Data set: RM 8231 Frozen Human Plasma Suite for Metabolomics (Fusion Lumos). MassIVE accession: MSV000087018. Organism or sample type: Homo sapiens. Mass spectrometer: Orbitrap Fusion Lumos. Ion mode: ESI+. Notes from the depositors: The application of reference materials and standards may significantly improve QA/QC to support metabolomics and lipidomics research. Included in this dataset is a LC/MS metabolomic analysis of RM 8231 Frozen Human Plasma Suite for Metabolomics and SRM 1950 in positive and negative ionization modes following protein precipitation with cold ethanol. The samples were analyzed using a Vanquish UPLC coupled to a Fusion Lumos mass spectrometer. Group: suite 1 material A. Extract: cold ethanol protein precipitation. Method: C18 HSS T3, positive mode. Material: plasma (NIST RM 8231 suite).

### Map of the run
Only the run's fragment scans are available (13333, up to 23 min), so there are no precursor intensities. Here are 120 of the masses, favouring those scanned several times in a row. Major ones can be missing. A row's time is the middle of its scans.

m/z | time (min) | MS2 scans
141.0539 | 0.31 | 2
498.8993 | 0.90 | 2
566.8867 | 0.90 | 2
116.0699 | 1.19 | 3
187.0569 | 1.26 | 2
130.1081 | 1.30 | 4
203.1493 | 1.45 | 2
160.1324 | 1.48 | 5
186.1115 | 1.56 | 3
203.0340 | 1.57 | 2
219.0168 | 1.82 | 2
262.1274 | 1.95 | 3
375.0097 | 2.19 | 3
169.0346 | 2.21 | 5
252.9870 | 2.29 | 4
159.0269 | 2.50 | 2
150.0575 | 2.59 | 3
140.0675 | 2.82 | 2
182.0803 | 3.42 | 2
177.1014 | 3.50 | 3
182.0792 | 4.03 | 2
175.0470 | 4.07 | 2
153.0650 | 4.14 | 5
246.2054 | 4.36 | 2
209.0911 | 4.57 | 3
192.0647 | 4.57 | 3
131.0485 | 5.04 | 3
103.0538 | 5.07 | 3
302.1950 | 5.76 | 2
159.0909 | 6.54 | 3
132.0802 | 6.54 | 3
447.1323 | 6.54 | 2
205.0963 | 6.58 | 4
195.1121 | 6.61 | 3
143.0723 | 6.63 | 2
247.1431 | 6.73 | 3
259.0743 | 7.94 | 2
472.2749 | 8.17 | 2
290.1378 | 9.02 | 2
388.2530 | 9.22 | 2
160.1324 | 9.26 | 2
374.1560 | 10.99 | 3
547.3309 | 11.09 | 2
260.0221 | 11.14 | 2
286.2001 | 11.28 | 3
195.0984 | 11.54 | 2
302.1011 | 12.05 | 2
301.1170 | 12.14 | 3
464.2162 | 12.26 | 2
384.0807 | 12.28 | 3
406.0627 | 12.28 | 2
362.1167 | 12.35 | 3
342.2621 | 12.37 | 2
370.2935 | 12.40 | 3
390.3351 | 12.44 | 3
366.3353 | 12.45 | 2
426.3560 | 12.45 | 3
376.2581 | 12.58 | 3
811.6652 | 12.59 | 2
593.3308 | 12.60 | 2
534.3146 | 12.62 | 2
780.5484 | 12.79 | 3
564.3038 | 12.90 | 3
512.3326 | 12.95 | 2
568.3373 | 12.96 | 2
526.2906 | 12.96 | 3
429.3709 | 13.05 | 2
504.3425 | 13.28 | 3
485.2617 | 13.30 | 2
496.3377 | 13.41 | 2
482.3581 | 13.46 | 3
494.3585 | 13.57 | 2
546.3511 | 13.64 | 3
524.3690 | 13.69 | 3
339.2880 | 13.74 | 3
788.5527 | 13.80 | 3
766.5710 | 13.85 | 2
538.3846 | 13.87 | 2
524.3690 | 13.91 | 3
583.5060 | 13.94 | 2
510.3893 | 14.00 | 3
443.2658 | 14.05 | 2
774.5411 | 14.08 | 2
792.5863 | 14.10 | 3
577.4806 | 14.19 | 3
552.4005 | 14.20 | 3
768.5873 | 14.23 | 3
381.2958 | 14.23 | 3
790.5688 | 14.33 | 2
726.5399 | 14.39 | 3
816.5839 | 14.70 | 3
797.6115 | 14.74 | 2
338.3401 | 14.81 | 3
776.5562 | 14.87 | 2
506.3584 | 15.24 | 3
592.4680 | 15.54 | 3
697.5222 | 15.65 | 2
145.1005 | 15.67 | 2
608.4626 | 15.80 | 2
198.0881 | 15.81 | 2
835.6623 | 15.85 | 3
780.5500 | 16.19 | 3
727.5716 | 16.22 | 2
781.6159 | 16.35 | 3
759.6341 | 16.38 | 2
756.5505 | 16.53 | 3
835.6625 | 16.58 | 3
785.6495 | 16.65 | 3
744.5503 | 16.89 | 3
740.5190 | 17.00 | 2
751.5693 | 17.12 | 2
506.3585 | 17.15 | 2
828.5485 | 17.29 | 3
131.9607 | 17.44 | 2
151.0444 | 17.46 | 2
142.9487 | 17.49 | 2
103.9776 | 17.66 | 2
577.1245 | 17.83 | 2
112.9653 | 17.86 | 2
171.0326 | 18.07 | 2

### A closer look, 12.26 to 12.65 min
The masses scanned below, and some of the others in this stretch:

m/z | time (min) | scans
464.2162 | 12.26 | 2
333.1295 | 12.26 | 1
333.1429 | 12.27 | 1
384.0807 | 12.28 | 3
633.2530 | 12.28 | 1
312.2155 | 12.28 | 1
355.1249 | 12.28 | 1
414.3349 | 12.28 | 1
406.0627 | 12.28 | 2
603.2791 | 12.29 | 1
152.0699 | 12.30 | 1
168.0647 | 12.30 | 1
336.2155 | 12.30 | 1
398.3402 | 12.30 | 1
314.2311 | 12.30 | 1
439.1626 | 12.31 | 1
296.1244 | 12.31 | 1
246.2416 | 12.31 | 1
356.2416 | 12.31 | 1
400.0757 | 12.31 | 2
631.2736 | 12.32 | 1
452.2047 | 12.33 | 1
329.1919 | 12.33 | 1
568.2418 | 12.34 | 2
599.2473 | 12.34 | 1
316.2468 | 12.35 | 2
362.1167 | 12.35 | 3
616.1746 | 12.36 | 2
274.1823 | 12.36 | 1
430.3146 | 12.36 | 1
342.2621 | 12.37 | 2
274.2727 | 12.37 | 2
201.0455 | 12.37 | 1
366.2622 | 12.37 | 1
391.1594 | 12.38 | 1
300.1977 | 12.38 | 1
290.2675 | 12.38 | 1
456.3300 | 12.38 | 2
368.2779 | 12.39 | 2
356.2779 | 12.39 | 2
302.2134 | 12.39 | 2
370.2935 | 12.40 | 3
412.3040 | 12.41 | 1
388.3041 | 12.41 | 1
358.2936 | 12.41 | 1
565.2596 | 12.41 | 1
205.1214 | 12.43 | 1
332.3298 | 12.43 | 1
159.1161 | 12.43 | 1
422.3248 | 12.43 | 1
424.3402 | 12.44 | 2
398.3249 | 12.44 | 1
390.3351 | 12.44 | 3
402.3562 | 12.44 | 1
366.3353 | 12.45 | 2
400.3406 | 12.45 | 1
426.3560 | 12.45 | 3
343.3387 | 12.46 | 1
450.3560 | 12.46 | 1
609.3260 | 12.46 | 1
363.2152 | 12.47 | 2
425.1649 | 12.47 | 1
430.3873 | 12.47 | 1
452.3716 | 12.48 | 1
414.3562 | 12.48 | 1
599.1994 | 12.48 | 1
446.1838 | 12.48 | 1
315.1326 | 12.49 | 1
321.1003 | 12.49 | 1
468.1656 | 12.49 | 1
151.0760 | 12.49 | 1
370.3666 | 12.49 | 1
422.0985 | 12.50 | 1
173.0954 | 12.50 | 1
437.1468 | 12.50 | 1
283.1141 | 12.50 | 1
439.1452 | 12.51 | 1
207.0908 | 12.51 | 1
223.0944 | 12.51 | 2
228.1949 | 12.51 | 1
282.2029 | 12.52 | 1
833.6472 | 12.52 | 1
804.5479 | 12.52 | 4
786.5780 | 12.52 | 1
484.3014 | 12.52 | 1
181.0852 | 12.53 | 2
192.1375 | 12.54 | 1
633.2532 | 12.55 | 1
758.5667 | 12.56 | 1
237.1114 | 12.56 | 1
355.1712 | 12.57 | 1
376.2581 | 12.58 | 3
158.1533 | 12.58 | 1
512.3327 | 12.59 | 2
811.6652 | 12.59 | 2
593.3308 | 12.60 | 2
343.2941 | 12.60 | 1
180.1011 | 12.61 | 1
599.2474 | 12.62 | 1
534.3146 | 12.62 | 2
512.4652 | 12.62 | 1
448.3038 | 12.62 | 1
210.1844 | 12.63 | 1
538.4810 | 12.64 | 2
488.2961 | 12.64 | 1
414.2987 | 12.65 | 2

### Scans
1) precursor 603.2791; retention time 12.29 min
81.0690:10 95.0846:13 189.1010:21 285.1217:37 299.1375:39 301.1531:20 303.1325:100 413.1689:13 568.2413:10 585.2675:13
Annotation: Ion C33H39N4O7+, likely [M+H]+ of C33H38N4O7; structure open. Likely class: Tetrapyrroles and derivatives.
Structure candidates for C33H38N4O7 [M+H]+, most likely first: 0.10 CCC1=C(C)C(=CC2=NC(=Cc3[nH]c(C=C4NC(=O)C(C)=C4CCO)c(C)c3CCC(=O)O)C(CCC(=O)O)=C2C)NC1=O; 0.90 not listed

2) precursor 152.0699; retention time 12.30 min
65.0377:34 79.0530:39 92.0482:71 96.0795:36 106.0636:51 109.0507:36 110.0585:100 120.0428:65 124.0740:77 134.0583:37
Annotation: Neutral losses: CO to 124.0740, CH4O to 120.0428, C2H2O to 110.0585, C2H4O2 to 92.0482. Small ions: 92.0482 C6H6N+, 65.0377 C5H5+.

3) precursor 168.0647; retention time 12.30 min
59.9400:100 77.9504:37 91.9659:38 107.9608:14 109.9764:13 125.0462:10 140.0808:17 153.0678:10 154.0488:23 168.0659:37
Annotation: Tentative composition C8H10NO3+. This ion alone may not settle the call. Some main peaks are unassigned, so the spectrum may be mixed.

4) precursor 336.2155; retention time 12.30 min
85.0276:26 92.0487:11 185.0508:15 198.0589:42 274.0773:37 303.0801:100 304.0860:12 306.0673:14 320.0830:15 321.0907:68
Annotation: Fragment formulas: 92.0487 C6H6N+, 85.0276 C4H5O2+. Tentative composition C19H30NO4+.

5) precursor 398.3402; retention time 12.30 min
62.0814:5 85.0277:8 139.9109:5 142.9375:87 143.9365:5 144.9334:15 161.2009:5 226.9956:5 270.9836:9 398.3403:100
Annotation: Small ions: 85.0277 C4H5O2+.

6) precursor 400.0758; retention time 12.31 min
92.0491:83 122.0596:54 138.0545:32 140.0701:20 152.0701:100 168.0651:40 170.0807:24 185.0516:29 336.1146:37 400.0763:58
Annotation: [M+H]+ of C16H15F2N3O5S, probably COc1ccnc(CS(=O)(=O)c2nc3ccc(OC(F)F)cc3[nH]2)c1OC. Likely class: Benzimidazoles.
Structure candidates for C16H15F2N3O5S [M+H]+, most likely first: 0.81 COc1ccnc(CS(=O)(=O)c2nc3ccc(OC(F)F)cc3[nH]2)c1OC; 0.19 not listed

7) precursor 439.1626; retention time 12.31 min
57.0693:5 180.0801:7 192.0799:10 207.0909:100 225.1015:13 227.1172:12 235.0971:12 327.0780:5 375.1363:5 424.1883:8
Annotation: Tentatively CC(O)CCc1nc(Cl)c(CO)n1Cc1ccc(-c2ccccc2-c2nn[nH]n2)cc1 or a related isomer (C22H23ClN6O2, [M+H]+).
Structure candidates for C22H23ClN6O2 [M+H]+, most likely first: 0.41 CC(O)CCc1nc(Cl)c(CO)n1Cc1ccc(-c2ccccc2-c2nn[nH]n2)cc1; 0.06 CCCC(O)c1nc(Cl)c(CO)n1Cc1ccc(-c2ccccc2-c2nn[nH]n2)cc1; 0.53 not listed

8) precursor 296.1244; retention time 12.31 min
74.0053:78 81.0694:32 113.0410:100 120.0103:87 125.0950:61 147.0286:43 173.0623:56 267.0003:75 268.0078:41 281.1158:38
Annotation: Small ions: 125.0950 C8H13O+, 81.0694 C6H9+.

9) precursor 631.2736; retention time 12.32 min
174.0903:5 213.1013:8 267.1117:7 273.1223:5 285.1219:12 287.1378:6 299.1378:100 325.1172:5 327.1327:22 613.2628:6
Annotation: Ion C34H39N4O8+, likely [M+H]+ of C34H38N4O8; structure open.

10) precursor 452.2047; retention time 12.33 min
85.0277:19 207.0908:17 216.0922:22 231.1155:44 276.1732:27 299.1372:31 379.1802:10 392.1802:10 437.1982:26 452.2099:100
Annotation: Neutral losses: C6H8O6 to 276.1732. Small ions: 85.0277 C4H5O2+.

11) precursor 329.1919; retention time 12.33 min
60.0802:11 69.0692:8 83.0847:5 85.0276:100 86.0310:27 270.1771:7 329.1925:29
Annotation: Small ions: 85.0276 C4H5O2+, 83.0847 C6H11+, 69.0692 C5H9+, 60.0802 C3H10N+. Often a marker: 85.0276 (the acylcarnitine marker); isomers are possible.

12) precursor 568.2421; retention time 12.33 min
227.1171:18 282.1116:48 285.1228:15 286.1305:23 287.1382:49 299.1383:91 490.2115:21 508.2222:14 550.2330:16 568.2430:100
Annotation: Ion C33H34N3O6+, likely [M+H]+ of C33H33N3O6; structure open.

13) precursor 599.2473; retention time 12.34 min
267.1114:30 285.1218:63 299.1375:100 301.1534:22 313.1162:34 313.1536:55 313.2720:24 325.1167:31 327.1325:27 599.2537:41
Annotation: Ion C33H35N4O7+, likely [M+H]+ of C33H34N4O7; structure open. Likely class: Tetrapyrroles and derivatives.

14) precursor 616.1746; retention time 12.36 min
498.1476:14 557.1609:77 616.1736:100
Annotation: Candidate ion formulas, none certain: C28H30N3O13+ 0.32.

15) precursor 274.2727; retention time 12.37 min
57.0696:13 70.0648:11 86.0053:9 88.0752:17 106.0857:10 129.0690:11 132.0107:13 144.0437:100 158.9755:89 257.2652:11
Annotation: Ion C16H36NO2+, likely [M+NH4]+ of C16H32O2; structure open.

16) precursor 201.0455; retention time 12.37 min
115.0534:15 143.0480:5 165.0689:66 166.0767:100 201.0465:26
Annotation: Assigned ions: 165.0689 C13H9+, 115.0534 C9H7+. Tentatively 4-Chlorobenzhydrol, OC(c1ccccc1)c1ccc(Cl)cc1 (C13H11ClO, [M+H-H2O]+). Likely class: Benzene and substituted derivatives.
Structure candidates for C13H11ClO [M+H-H2O]+, most likely first: 0.54 4-Chlorobenzhydrol, OC(c1ccccc1)c1ccc(Cl)cc1; 0.46 not listed

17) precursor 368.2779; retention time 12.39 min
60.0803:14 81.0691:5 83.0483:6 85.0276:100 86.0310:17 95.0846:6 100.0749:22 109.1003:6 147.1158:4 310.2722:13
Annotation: The ion is C21H38NO4+. Likely class: Fatty Acyls.

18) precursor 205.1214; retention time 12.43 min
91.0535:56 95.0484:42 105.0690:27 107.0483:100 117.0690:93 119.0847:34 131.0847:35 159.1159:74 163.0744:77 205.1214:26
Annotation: [M+H-H2O]+ of C13H18O3, probably 2-Hydroxyibuprofen, CC(C(=O)O)c1ccc(CC(C)(C)O)cc1. Likely class: Phenylpropanoic acids.
Structure candidates for C13H18O3 [M+H-H2O]+, most likely first: 0.89 2-Hydroxyibuprofen, CC(C(=O)O)c1ccc(CC(C)(C)O)cc1; 0.11 not listed

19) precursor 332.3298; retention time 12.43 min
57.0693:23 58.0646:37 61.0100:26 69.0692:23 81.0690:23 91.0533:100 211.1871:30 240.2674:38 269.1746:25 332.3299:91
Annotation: Assigned product ions: 240.2674 C16H34N+, 91.0533 C7H7+. The ion is C23H42N+.

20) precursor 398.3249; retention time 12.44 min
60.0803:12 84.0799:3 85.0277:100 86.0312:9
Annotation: The ion is C23H44NO4+. Likely class: Fatty Acyls.

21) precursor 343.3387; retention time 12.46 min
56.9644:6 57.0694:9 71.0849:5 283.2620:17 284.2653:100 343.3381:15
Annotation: Tentative composition C21H44NO2+. The selected precursor is its M+1 isotope peak.

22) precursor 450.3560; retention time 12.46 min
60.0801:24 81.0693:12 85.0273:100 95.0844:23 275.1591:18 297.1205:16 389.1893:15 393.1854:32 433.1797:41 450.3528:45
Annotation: Fragments: 95.0844 C7H11+, 85.0273 C4H5O2+, 81.0693 C6H9+, 60.0801 C3H10N+. The ion is C27H48NO4+. Likely class: Fatty Acyls.

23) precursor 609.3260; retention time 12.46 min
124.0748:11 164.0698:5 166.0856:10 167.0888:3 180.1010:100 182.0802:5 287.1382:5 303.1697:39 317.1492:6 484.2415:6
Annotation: Ion C33H45N4O7+, likely [M+H]+ of C33H44N4O7; structure open. Likely class: Tetrapyrroles and derivatives.

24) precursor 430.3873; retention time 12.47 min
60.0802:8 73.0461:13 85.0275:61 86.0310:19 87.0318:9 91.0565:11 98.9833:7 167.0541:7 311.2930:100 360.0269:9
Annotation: Tentative composition C25H52NO4+.

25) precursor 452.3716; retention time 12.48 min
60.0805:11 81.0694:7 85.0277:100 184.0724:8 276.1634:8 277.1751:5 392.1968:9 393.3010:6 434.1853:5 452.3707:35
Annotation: The ion is C27H50NO4+. Likely class: Fatty Acyls.

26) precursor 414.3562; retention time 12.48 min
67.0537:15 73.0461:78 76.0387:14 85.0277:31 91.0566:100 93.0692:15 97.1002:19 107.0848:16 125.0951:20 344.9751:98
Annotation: Small ions: 125.0951 C8H13O+, 107.0848 C8H11+, 97.1002 C7H13+, 85.0277 C4H5O2+, 67.0537 C5H7+.

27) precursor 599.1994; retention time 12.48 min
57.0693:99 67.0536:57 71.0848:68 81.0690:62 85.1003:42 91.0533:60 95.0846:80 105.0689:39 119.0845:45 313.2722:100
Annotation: Candidate ion formulas, none certain: C24H41O13P2+ 0.32; C20H39O20+ 0.24. Small ions: 95.0846 C7H11+, 91.0533 C7H7+, 81.0690 C6H9+, 71.0848 C5H11+, 57.0693 C4H9+. Often a marker: 91.0533 (benzyl or tropylium); isomers are possible.

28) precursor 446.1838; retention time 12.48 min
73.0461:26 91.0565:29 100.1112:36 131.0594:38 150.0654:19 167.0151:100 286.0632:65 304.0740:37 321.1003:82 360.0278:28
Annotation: Assigned product ions: 286.0632 C14H12N3O2S+, 167.0151 C8H7O2S+, 150.0654 C7H8N3O+, 131.0594 C8H7N2+, 100.1112 C6H14N+, 91.0565 C4H11S+. Ion C21H28N5O4S+, likely [M+H]+ of C21H27N5O4S; structure open. Likely class: Benzene and substituted derivatives.

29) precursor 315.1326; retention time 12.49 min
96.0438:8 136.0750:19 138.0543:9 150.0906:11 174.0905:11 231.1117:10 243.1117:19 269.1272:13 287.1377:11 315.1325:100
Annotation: Ion C17H19N2O4+, likely [M+H]+ of C17H18N2O4; structure open.

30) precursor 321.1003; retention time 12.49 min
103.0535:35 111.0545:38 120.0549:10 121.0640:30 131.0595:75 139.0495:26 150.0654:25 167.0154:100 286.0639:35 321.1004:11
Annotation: Ion C14H17N4O3S+, likely [M+H]+ of C14H16N4O3S; structure open.
Structure candidates for C14H16N4O3S [M+H]+, most likely first: 0.48 Cc1cnc(C(=O)NCCc2ccc(S(N)(=O)=O)cc2)cn1; 0.14 Cc1cncc(C(=O)NCCc2ccc(S(N)(=O)=O)cc2)n1; 0.38 not listed

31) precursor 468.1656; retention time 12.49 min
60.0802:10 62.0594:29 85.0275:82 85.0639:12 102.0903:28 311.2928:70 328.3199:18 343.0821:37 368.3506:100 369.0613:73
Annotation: Appears at about the same time as scan 28, and together they fit one molecule, C21H27N5O4S, as [M+H]+ there and [M+Na]+ here. So this ion is probably C21H27N5NaO4S+.

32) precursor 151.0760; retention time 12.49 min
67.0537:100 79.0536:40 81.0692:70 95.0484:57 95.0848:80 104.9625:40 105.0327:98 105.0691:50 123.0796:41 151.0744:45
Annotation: Neutral losses: CO to 123.0796. Small ions: 105.0691 C8H9+, 95.0848 C7H11+, 95.0484 C6H7O+, 81.0692 C6H9+, 67.0537 C5H7+.

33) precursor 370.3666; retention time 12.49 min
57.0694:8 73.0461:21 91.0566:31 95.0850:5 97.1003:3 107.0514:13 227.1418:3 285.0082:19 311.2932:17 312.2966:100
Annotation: Tentative composition C23H48NO2+. Some main peaks are unassigned, so the spectrum may be mixed.

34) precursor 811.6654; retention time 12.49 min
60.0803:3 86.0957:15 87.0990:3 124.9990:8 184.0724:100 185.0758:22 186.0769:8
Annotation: Lipid: SM 42:3;O2 (C47H91N2O6P, [M+H]+).

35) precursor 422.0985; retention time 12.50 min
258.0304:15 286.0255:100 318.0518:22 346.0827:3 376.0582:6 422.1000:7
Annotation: [M+H]+ of C20H20ClNO7: O-Des[2-aminoethyl]-O-carboxymethyl dehydroamlodipine, CCOC(=O)c1c(COCC(=O)O)nc(C)c(C(=O)OC)c1-c1ccccc1Cl.

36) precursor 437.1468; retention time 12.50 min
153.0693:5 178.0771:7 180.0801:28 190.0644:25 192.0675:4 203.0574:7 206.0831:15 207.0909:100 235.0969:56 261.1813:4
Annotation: Level 2: Losartan carboxylic acid | C22H21ClN6O2 | [M+H]+ | c1cc(Cn2c(CCCC)nc(Cl)c2C(=O)O)ccc1-c1ccccc1-c1nn[nH]n1. (Benzenoids / Benzene and substituted derivatives)

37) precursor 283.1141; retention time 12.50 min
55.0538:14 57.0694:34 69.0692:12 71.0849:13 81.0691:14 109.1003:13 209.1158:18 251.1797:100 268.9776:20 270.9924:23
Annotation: Tentative composition C12H20NaO6+. The call may need more than this one scan.

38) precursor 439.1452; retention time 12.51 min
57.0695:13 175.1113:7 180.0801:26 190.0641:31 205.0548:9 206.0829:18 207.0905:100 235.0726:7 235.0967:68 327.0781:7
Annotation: Small ions: 57.0695 C4H9+.

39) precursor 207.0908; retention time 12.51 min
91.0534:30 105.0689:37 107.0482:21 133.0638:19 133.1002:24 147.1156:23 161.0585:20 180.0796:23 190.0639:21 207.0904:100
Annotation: Assigned product ions: 180.0796 C13H10N+, 91.0534 C7H7+. Tentative composition C14H11N2+.

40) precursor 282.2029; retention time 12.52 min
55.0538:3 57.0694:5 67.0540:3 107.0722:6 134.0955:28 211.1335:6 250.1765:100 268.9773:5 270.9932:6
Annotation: Candidate ion formulas, none certain: C14H29NNaO3+ 0.08. Neutral losses: CH4O to 250.1765.

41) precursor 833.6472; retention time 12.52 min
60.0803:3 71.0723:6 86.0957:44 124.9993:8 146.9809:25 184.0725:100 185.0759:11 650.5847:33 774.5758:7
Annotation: Appears at about the same time as scan 34, and the two masses fit one molecule, C47H91N2O6P, as [M+H]+ there and [M+Na]+ here. That would make the ion C47H91N2NaO6P+.

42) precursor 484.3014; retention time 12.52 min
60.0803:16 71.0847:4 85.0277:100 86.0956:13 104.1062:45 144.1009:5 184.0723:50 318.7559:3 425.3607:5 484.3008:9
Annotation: Assigned ions: 184.0723 C5H15NO4P+, 85.0277 C4H5O2+. Tentative composition C22H47NO8P+.

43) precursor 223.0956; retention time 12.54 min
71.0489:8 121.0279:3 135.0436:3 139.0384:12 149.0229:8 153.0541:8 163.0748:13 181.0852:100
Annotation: Assigned product ions: 181.0852 C10H13O3+, 163.0748 C10H11O2+, 139.0384 C7H7O3+. The ion is C12H15O4+. Likely class: Fatty Acyls.

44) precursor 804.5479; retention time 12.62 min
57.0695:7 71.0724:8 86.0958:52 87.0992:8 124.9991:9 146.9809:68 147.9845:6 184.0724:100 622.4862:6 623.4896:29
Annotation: Tentative composition C44H80NNaO8P+. Likely class: Glycerophospholipids.

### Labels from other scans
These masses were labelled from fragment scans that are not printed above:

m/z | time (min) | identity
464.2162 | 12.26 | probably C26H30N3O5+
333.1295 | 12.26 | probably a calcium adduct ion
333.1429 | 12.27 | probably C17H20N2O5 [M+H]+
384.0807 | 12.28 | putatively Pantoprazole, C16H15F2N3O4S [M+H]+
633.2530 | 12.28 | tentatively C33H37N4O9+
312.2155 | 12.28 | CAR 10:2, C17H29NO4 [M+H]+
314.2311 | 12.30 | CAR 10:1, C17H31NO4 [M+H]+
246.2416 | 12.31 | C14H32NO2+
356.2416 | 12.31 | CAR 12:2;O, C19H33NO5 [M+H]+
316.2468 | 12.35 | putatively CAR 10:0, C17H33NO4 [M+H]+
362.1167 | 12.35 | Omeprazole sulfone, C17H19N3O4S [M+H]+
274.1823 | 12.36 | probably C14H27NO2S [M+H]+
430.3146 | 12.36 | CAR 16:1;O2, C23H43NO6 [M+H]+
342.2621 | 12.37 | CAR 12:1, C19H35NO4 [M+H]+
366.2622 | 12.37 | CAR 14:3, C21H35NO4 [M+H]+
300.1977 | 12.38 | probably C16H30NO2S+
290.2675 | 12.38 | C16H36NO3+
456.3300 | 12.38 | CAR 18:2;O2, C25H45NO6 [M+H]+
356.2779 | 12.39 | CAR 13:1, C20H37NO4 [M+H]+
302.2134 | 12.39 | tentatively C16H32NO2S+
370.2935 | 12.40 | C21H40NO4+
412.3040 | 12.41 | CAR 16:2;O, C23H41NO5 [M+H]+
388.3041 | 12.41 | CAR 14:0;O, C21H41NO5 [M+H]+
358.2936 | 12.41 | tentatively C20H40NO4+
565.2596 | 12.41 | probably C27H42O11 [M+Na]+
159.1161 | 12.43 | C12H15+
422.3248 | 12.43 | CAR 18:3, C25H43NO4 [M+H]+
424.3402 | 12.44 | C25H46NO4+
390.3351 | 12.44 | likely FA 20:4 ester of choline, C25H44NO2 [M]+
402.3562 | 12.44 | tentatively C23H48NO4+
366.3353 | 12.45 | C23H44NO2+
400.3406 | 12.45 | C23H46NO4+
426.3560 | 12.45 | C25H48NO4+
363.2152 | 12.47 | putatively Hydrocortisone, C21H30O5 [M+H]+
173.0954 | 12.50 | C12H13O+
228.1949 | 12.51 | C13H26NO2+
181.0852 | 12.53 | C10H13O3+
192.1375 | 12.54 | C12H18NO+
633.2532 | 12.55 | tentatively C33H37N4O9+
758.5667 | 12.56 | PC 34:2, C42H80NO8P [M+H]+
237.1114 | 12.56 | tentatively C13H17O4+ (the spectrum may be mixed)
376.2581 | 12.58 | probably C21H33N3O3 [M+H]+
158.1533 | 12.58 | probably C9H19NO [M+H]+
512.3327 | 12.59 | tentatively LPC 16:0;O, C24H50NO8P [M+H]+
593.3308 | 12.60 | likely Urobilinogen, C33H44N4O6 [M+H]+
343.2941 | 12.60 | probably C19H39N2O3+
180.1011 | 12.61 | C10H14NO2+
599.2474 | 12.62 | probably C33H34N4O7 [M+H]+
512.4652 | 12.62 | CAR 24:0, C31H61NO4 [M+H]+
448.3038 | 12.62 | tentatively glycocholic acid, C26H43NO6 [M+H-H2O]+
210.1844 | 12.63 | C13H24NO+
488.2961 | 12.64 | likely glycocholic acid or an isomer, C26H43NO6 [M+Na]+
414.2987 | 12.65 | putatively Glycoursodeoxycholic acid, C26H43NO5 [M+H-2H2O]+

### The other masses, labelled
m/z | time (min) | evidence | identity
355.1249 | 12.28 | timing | probably [M+Na]+ of the molecule that gives 333.1429 (C17H20N2O5)
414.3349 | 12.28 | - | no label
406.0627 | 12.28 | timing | probably [M+Na]+ of the molecule that gives 384.0807 (putatively Pantoprazole)
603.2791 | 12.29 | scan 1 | probably C33H38N4O7 [M+H]+
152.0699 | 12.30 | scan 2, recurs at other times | no label (perhaps background, or a peak's tail)
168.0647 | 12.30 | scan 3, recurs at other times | tentatively C8H10NO3+ (the spectrum may be mixed) (perhaps background, or a peak's tail)
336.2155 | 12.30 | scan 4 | tentatively C19H30NO4+
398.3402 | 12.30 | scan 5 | no label
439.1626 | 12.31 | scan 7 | tentatively CC(O)CCc1nc(Cl)c(CO)n1Cc1ccc(-c2ccccc2-c2nn[nH]n2)cc1 or an isomer, C22H23ClN6O2 [M+H]+
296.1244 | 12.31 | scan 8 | no label
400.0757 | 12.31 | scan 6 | likely COc1ccnc(CS(=O)(=O)c2nc3ccc(OC(F)F)cc3[nH]2)c1OC, C16H15F2N3O5S [M+H]+
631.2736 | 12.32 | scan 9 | probably C34H38N4O8 [M+H]+
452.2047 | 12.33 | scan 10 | no label
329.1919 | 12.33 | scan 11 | no label
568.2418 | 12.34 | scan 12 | probably C33H33N3O6 [M+H]+
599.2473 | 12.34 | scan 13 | probably C33H34N4O7 [M+H]+
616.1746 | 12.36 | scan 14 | no label
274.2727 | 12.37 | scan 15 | probably C16H32O2 [M+NH4]+
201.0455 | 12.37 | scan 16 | tentatively 4-Chlorobenzhydrol, C13H11ClO [M+H-H2O]+
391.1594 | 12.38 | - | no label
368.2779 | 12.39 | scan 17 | C21H38NO4+
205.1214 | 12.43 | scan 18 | likely 2-Hydroxyibuprofen, C13H18O3 [M+H-H2O]+
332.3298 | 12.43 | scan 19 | C23H42N+
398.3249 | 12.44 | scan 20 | C23H44NO4+
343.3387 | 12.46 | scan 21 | perhaps an isotope peak of C21H44NO2+
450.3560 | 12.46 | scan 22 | C27H48NO4+
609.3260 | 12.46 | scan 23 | probably C33H44N4O7 [M+H]+
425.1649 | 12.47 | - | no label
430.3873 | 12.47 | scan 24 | tentatively C25H52NO4+
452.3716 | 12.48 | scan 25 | C27H50NO4+
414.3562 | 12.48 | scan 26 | no label
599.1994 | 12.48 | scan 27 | no label
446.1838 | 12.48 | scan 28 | probably C21H27N5O4S [M+H]+
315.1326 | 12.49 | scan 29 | probably C17H18N2O4 [M+H]+
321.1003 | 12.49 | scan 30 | probably C14H16N4O3S [M+H]+
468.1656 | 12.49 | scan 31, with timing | probably [M+Na]+ of the molecule that gives 446.1838 (C21H27N5O4S)
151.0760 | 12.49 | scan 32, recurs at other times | no label (perhaps background, or a peak's tail)
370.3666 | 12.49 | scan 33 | tentatively C23H48NO2+ (the spectrum may be mixed)
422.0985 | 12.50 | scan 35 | likely O-Des[2-aminoethyl]-O-carboxymethyl dehydroamlodipine, C20H20ClNO7 [M+H]+
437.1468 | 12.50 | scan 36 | putatively Losartan carboxylic acid, C22H21ClN6O2 [M+H]+
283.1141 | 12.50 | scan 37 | tentatively C12H20NaO6+
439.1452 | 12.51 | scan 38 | no label
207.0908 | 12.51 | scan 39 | tentatively C14H11N2+
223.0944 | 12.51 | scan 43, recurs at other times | C12H15O4+ (perhaps background, or a peak's tail)
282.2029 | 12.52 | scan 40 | no label
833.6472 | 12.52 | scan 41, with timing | probably [M+Na]+ of the molecule that gives 811.6652 (SM 42:3;O2)
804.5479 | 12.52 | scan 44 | tentatively C44H80NNaO8P+
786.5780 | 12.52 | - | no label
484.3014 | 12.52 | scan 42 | tentatively C22H47NO8P+
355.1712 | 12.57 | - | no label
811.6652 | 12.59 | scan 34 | SM 42:3;O2, C47H91N2O6P [M+H]+
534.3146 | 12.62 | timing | probably [M+Na]+ of the molecule that gives 512.3327 (tentatively LPC 16:0;O)
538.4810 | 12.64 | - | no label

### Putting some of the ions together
- At 12.27 min, 2 masses probably come from one molecule, C17H20N2O5: 333.1429 [M+H]+ and 355.1249 [M+Na]+.
- At 12.28 min, 2 masses probably come from one molecule, putatively Pantoprazole (C16H15F2N3O4S): 384.0807 [M+H]+ and 406.0627 [M+Na]+.
- At 12.48 min, 2 masses probably come from one molecule, C21H27N5O4S: 446.1838 [M+H]+ and 468.1656 [M+Na]+.
- At 12.59 min, 2 masses probably come from one molecule, tentatively LPC 16:0;O (C24H50NO8P): 512.3327 [M+H]+ and 534.3146 [M+Na]+.
- At 12.59 min, 2 masses probably come from one molecule, SM 42:3;O2 (C47H91N2O6P): 811.6652 [M+H]+ and 833.6472 [M+Na]+.